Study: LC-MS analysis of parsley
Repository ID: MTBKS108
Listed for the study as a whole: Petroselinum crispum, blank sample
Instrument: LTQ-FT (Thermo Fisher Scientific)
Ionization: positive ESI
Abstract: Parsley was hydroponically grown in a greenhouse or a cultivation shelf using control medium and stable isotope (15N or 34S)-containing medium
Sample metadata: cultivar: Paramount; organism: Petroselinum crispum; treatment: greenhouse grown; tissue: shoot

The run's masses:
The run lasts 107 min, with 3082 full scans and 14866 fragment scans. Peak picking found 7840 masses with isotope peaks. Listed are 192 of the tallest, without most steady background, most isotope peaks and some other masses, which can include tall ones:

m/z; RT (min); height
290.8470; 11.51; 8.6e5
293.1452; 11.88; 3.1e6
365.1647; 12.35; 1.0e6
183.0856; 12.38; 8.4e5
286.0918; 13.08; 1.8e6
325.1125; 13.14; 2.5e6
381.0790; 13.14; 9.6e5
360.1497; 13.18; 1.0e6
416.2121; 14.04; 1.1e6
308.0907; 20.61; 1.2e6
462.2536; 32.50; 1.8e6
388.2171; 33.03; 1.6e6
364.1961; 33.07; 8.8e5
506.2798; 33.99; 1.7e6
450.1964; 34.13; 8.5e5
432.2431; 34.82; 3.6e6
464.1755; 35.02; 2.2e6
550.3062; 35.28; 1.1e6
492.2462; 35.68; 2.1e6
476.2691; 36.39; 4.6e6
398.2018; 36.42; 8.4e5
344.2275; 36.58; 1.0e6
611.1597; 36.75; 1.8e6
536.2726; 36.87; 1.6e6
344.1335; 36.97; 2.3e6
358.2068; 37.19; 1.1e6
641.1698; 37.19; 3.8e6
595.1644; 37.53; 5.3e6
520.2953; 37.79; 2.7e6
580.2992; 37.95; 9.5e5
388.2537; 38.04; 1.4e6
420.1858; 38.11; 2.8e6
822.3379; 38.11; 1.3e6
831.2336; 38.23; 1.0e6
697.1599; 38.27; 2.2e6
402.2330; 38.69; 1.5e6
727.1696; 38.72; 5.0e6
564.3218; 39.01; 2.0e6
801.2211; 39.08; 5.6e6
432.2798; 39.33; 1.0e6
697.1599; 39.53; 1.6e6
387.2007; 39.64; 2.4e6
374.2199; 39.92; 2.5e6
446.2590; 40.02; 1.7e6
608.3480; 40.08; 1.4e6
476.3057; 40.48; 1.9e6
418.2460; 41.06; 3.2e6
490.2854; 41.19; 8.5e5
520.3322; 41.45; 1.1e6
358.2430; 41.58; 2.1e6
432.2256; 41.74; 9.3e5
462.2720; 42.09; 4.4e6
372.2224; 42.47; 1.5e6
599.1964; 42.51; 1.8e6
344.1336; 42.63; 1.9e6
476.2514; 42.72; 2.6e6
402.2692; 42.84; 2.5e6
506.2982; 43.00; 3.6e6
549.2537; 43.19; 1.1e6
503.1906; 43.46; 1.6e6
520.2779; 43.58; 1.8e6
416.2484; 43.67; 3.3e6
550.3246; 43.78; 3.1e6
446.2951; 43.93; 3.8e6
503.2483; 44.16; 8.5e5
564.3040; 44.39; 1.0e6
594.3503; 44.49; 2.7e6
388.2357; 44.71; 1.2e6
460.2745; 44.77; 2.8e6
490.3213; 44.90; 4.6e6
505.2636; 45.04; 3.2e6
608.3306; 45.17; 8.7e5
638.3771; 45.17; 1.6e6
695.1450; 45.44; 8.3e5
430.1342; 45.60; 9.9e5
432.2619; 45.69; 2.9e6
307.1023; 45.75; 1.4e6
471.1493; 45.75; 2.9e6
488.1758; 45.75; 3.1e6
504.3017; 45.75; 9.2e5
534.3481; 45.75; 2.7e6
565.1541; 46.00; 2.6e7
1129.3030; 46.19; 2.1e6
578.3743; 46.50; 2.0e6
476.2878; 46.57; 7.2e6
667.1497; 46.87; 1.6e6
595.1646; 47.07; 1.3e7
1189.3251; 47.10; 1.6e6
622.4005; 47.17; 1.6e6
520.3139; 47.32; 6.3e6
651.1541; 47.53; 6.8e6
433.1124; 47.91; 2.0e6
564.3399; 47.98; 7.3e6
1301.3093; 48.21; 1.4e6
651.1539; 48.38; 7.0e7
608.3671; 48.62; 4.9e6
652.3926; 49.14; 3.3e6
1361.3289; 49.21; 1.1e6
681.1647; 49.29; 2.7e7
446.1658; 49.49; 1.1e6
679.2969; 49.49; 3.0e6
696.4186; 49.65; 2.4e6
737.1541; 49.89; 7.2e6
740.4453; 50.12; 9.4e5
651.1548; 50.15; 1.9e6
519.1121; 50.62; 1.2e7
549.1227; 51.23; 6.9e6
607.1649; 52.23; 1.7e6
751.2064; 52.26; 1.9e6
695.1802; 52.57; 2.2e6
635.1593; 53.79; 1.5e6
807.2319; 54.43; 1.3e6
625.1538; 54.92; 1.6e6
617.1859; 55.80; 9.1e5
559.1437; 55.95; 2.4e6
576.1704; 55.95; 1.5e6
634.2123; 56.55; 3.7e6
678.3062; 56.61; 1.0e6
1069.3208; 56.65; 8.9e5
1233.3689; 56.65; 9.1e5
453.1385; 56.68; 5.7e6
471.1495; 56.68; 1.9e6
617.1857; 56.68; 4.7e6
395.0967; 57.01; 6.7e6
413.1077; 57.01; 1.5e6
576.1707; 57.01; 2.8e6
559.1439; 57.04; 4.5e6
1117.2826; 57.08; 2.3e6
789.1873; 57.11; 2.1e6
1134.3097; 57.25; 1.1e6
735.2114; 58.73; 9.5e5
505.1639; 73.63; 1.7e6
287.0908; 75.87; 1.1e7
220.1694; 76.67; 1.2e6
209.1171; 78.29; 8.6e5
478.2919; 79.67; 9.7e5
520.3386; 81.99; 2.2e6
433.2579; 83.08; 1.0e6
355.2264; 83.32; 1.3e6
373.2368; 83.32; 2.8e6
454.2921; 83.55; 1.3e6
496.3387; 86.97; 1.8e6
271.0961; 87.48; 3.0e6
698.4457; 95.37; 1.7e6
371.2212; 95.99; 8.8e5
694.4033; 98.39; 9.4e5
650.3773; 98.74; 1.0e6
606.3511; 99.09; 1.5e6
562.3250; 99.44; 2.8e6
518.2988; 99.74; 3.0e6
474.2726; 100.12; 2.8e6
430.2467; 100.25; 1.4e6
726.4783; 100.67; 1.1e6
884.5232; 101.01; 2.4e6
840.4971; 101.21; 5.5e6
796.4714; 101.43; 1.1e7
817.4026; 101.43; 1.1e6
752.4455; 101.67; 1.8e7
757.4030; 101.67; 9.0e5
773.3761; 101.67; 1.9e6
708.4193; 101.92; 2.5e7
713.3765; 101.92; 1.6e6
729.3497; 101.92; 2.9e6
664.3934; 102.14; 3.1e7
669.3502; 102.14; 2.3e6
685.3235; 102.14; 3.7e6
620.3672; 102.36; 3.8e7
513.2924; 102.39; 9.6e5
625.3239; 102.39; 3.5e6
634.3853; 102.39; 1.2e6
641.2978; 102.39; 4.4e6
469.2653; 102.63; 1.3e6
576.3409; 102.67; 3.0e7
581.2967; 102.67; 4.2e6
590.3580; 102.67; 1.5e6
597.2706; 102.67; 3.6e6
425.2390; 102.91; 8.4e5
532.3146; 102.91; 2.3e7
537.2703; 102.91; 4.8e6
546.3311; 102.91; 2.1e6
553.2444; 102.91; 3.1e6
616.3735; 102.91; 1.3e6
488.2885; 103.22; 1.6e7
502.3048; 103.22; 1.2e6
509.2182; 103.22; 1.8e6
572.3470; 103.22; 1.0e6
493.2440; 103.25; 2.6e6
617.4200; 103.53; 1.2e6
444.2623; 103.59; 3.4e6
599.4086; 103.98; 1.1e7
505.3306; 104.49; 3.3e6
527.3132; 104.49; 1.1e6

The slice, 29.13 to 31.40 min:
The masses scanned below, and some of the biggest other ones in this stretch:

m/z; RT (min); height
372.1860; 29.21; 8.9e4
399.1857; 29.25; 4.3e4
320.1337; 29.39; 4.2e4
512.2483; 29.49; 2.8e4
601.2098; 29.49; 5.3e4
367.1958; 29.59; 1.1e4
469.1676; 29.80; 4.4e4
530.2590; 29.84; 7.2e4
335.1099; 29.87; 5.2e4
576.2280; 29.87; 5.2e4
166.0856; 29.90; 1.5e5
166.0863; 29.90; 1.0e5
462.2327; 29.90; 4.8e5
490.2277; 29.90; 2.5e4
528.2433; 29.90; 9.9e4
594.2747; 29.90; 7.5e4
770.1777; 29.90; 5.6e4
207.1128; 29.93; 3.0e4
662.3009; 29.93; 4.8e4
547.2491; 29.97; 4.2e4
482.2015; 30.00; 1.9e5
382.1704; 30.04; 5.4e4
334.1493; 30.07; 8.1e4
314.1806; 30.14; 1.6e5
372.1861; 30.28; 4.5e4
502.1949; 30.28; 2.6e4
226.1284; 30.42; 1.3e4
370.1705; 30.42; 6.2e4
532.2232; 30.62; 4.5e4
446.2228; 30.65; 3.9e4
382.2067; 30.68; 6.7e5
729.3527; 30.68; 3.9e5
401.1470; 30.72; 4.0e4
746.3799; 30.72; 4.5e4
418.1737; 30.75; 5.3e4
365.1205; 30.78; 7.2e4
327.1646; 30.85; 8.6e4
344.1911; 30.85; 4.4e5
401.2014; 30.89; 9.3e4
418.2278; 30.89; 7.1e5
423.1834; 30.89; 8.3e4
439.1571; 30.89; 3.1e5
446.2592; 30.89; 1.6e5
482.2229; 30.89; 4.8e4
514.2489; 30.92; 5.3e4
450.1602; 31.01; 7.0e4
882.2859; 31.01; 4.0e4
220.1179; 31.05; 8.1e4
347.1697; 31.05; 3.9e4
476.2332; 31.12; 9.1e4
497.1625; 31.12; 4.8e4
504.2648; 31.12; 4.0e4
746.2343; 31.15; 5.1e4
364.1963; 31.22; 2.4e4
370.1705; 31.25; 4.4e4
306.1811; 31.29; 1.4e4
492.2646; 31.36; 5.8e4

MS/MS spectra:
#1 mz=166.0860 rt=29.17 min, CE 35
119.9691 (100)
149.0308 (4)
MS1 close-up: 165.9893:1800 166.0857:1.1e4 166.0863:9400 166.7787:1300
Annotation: Tentative composition C9H12NO2+. Much of the strong signal is not assigned to this ion. The spectrum may be mixed.

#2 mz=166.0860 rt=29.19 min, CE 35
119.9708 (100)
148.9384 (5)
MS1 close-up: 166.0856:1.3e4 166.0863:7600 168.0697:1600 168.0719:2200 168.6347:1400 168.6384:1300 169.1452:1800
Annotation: Tentative composition C9H12NO2+. Much of the strong signal is not assigned to this ion.

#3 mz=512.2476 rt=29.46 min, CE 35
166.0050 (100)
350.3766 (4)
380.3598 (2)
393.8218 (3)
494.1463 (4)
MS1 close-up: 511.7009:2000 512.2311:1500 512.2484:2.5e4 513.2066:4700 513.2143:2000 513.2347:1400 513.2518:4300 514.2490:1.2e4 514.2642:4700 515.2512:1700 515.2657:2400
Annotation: Formula: undetermined. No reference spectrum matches.

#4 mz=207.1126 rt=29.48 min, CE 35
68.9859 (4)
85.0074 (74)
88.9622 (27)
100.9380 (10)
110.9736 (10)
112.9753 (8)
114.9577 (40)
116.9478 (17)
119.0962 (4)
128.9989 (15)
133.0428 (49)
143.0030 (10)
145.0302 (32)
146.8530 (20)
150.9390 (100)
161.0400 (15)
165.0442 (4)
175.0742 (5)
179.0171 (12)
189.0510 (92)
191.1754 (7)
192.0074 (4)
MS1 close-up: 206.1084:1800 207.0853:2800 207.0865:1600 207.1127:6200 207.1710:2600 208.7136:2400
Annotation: Tentative composition C11H15N2O2+. Another ion of the same compound would help confirm this. Much of the strong signal is not assigned to this ion. The spectrum may be mixed.

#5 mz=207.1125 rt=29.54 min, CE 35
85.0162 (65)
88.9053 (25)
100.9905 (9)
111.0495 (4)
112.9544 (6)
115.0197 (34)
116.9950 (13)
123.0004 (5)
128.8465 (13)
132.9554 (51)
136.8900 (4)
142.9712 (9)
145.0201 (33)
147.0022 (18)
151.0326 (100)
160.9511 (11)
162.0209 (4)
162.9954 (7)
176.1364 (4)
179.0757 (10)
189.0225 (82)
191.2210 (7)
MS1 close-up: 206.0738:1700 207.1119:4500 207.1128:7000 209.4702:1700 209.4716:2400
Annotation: Tentative composition C11H15N2O2+. Much of the strong signal is not assigned to this ion.

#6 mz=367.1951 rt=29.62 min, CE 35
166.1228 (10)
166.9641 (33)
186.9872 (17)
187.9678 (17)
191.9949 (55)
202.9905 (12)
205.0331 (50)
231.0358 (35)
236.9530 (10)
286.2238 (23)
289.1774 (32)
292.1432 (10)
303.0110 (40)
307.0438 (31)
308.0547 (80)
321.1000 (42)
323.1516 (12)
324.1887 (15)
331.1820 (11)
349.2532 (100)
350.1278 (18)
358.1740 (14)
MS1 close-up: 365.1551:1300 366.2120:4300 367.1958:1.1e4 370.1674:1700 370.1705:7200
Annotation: Mass differences fit HNCO to 324.1887. Formula: undetermined. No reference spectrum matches.

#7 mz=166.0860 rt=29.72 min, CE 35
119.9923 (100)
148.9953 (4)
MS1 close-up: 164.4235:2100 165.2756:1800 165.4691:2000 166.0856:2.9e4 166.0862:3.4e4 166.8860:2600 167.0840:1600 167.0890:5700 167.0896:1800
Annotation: Tentative composition C9H12NO2+. This scan alone may not settle the call. Much of the strong signal is not assigned to this ion. The spectrum may be mixed.

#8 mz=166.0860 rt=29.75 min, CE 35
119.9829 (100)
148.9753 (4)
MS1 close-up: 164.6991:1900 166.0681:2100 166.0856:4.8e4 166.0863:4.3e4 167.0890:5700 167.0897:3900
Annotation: Tentative composition C9H12NO2+. This scan alone may not settle the call. Much of the strong signal is not assigned to this ion. The spectrum may be mixed.

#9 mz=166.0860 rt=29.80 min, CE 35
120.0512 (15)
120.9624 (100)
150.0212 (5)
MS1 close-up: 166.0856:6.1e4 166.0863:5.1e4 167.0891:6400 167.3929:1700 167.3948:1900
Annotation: Tentative composition C9H12NO2+. This scan alone may not settle the call. Much of the strong signal is not assigned to this ion.

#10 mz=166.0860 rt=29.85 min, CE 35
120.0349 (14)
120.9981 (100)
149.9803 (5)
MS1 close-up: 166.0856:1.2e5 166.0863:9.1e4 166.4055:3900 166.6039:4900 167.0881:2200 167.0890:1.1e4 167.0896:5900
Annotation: Tentative composition C9H12NO2+. This scan alone may not settle the call. Much of the strong signal is not assigned to this ion.

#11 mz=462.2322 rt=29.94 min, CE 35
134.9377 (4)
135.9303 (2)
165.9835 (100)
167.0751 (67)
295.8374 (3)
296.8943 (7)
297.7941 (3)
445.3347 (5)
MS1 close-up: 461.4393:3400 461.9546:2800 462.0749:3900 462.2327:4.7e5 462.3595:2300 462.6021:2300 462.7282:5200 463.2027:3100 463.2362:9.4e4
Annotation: Ranked ion formulas (unconfirmed): C17H42N3O5P2S+ 0.19. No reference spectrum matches.

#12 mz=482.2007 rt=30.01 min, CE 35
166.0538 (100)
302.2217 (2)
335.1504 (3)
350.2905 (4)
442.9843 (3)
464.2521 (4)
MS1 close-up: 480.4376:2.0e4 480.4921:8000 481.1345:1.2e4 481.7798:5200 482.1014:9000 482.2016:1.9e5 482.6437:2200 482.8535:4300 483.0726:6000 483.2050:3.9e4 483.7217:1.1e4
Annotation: Formula: undetermined. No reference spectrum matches.

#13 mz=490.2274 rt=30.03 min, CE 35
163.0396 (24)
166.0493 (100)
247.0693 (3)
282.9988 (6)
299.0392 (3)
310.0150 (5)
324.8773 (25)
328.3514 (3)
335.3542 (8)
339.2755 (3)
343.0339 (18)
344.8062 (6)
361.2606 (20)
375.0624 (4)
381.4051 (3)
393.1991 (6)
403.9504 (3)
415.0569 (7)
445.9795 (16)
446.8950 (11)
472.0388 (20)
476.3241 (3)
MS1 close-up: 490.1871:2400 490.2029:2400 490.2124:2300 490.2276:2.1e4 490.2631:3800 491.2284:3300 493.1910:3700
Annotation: Ranked ion formulas (unconfirmed): C22H36NO11+ 0.10. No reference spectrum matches.

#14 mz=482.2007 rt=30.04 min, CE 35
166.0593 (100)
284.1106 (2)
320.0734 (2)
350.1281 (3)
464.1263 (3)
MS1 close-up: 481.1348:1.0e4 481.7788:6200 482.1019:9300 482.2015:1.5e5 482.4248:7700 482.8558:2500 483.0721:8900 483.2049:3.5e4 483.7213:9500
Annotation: Formula: undetermined. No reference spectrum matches.

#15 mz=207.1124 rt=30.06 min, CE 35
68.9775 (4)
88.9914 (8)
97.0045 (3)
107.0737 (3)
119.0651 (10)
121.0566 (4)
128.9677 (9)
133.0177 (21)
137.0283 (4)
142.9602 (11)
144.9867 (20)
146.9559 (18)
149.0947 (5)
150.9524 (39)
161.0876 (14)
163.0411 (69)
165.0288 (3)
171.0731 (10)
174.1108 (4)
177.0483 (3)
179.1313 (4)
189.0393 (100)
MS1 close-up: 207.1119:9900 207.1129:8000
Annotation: Tentative composition C11H15N2O2+. Another ion of the same compound would help confirm this. Much of the strong signal is not assigned to this ion.

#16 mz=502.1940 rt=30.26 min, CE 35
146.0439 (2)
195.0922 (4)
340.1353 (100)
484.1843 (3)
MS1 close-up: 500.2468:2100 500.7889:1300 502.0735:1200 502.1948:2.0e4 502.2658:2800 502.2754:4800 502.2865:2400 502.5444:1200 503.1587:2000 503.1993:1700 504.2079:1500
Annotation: Ranked ion formulas (unconfirmed): C29H29FN3O2S+ 0.33. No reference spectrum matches.

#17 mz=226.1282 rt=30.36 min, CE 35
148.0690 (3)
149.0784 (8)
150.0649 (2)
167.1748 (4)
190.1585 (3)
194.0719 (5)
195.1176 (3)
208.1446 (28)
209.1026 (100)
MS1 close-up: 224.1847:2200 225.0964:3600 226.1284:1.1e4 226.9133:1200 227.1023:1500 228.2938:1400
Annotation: Tentative composition C8H20NO6+. (p = 0.55).
Annotated peaks: 209.1026: C8H17O6+

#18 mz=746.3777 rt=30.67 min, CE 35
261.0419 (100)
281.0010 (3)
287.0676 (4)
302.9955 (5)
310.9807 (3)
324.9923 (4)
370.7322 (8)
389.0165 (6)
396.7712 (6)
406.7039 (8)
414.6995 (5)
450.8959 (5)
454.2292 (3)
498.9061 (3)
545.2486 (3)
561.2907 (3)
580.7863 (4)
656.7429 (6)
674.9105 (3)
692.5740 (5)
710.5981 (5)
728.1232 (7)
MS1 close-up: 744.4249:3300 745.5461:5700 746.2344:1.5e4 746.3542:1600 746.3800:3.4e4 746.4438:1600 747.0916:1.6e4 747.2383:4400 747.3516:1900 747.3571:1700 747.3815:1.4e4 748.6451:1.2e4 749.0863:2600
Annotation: Ranked ion formulas (unconfirmed): C36H60NO13S+ 0.19. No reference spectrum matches.

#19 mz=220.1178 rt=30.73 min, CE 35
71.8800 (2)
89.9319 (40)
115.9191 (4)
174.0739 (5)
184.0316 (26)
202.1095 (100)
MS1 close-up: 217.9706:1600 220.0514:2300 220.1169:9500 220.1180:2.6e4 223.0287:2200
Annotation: Tentative composition C9H18NO5+.

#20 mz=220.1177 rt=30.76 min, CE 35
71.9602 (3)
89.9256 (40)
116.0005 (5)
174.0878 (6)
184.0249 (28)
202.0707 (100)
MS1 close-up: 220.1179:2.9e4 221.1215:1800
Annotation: Tentative composition C9H18NO5+. This scan alone may not settle the call. Much of the strong signal is not assigned to this ion.

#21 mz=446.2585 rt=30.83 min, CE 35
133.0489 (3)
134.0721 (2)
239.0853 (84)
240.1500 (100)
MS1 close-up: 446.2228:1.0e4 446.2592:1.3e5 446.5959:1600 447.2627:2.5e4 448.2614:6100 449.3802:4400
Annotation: Ranked ion formulas (unconfirmed): C22H40NO6S+ 0.09. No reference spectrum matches.

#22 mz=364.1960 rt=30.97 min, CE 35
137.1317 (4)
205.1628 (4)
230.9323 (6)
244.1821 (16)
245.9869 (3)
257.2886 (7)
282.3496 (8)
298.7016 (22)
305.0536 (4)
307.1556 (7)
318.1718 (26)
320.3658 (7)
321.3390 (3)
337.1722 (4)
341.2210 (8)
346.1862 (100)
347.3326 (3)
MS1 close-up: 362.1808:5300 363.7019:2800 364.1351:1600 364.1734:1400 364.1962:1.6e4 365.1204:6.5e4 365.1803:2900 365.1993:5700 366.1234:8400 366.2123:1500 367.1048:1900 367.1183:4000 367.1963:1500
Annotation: Mass differences fit H2O to 346.1862. Ranked ion formulas (unconfirmed): C16H30NO8+ 0.49. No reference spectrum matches.

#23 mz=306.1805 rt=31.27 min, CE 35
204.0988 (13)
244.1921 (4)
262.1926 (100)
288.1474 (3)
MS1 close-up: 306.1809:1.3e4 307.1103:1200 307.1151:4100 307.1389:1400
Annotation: Ranked ion formulas (unconfirmed): C16H24N3O3+ 0.35. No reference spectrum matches.

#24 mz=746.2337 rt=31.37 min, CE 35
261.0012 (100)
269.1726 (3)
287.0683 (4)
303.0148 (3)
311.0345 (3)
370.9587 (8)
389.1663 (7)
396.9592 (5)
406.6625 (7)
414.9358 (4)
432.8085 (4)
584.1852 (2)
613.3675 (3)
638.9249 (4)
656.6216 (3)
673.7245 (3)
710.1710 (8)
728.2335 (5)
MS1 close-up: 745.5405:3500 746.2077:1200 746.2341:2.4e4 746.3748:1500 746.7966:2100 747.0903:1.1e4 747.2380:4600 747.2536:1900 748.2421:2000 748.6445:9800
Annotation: Formula: undetermined. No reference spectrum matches.

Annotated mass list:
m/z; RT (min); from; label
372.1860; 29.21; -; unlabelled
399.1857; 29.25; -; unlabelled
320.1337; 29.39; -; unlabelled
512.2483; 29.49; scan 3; unlabelled
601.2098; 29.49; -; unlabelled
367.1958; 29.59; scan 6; unlabelled
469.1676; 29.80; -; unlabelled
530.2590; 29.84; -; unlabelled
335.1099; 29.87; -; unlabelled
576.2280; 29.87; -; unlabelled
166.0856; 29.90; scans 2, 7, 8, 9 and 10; tentatively C9H12NO2+ (the spectrum may be mixed)
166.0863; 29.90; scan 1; tentatively C9H12NO2+ (the spectrum may be mixed)
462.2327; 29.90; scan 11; unlabelled
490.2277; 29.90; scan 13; unlabelled
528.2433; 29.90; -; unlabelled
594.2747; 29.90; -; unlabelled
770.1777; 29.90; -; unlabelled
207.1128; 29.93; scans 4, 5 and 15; tentatively C11H15N2O2+ (the spectrum may be mixed)
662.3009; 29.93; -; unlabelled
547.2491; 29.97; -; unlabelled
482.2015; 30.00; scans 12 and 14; unlabelled
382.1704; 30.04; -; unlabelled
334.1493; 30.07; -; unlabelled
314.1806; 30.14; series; probably a PEG-type polymer or detergent, one of a series 44.026 Da apart in neutral mass
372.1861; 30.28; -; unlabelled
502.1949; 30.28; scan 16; unlabelled
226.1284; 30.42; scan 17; tentatively C8H20NO6+
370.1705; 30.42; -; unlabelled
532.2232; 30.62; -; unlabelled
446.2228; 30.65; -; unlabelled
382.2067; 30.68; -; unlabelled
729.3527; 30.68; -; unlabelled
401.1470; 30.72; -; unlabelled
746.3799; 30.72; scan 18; unlabelled
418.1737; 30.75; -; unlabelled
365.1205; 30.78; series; probably a PEG-type polymer or detergent, one of a series 44.026 Da apart in neutral mass
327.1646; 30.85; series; probably a PEG-type polymer or detergent, one of a series 44.026 Da apart in neutral mass
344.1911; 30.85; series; probably a PEG-type polymer or detergent, one of a series 44.026 Da apart in neutral mass
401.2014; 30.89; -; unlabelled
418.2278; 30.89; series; probably a PEG-type polymer or detergent, one of a series 44.026 Da apart in neutral mass
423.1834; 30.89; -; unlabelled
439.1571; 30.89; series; probably a PEG-type polymer or detergent, one of a series 44.026 Da apart in neutral mass
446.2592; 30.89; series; probably a PEG-type polymer or detergent, one of a series 44.026 Da apart in neutral mass
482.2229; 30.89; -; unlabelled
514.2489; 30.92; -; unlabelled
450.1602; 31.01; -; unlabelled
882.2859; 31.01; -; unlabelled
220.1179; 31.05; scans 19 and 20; tentatively C9H18NO5+
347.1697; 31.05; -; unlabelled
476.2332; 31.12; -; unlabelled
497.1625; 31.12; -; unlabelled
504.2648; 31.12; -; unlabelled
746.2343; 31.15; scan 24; unlabelled
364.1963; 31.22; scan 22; unlabelled
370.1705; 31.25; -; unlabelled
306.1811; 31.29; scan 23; unlabelled
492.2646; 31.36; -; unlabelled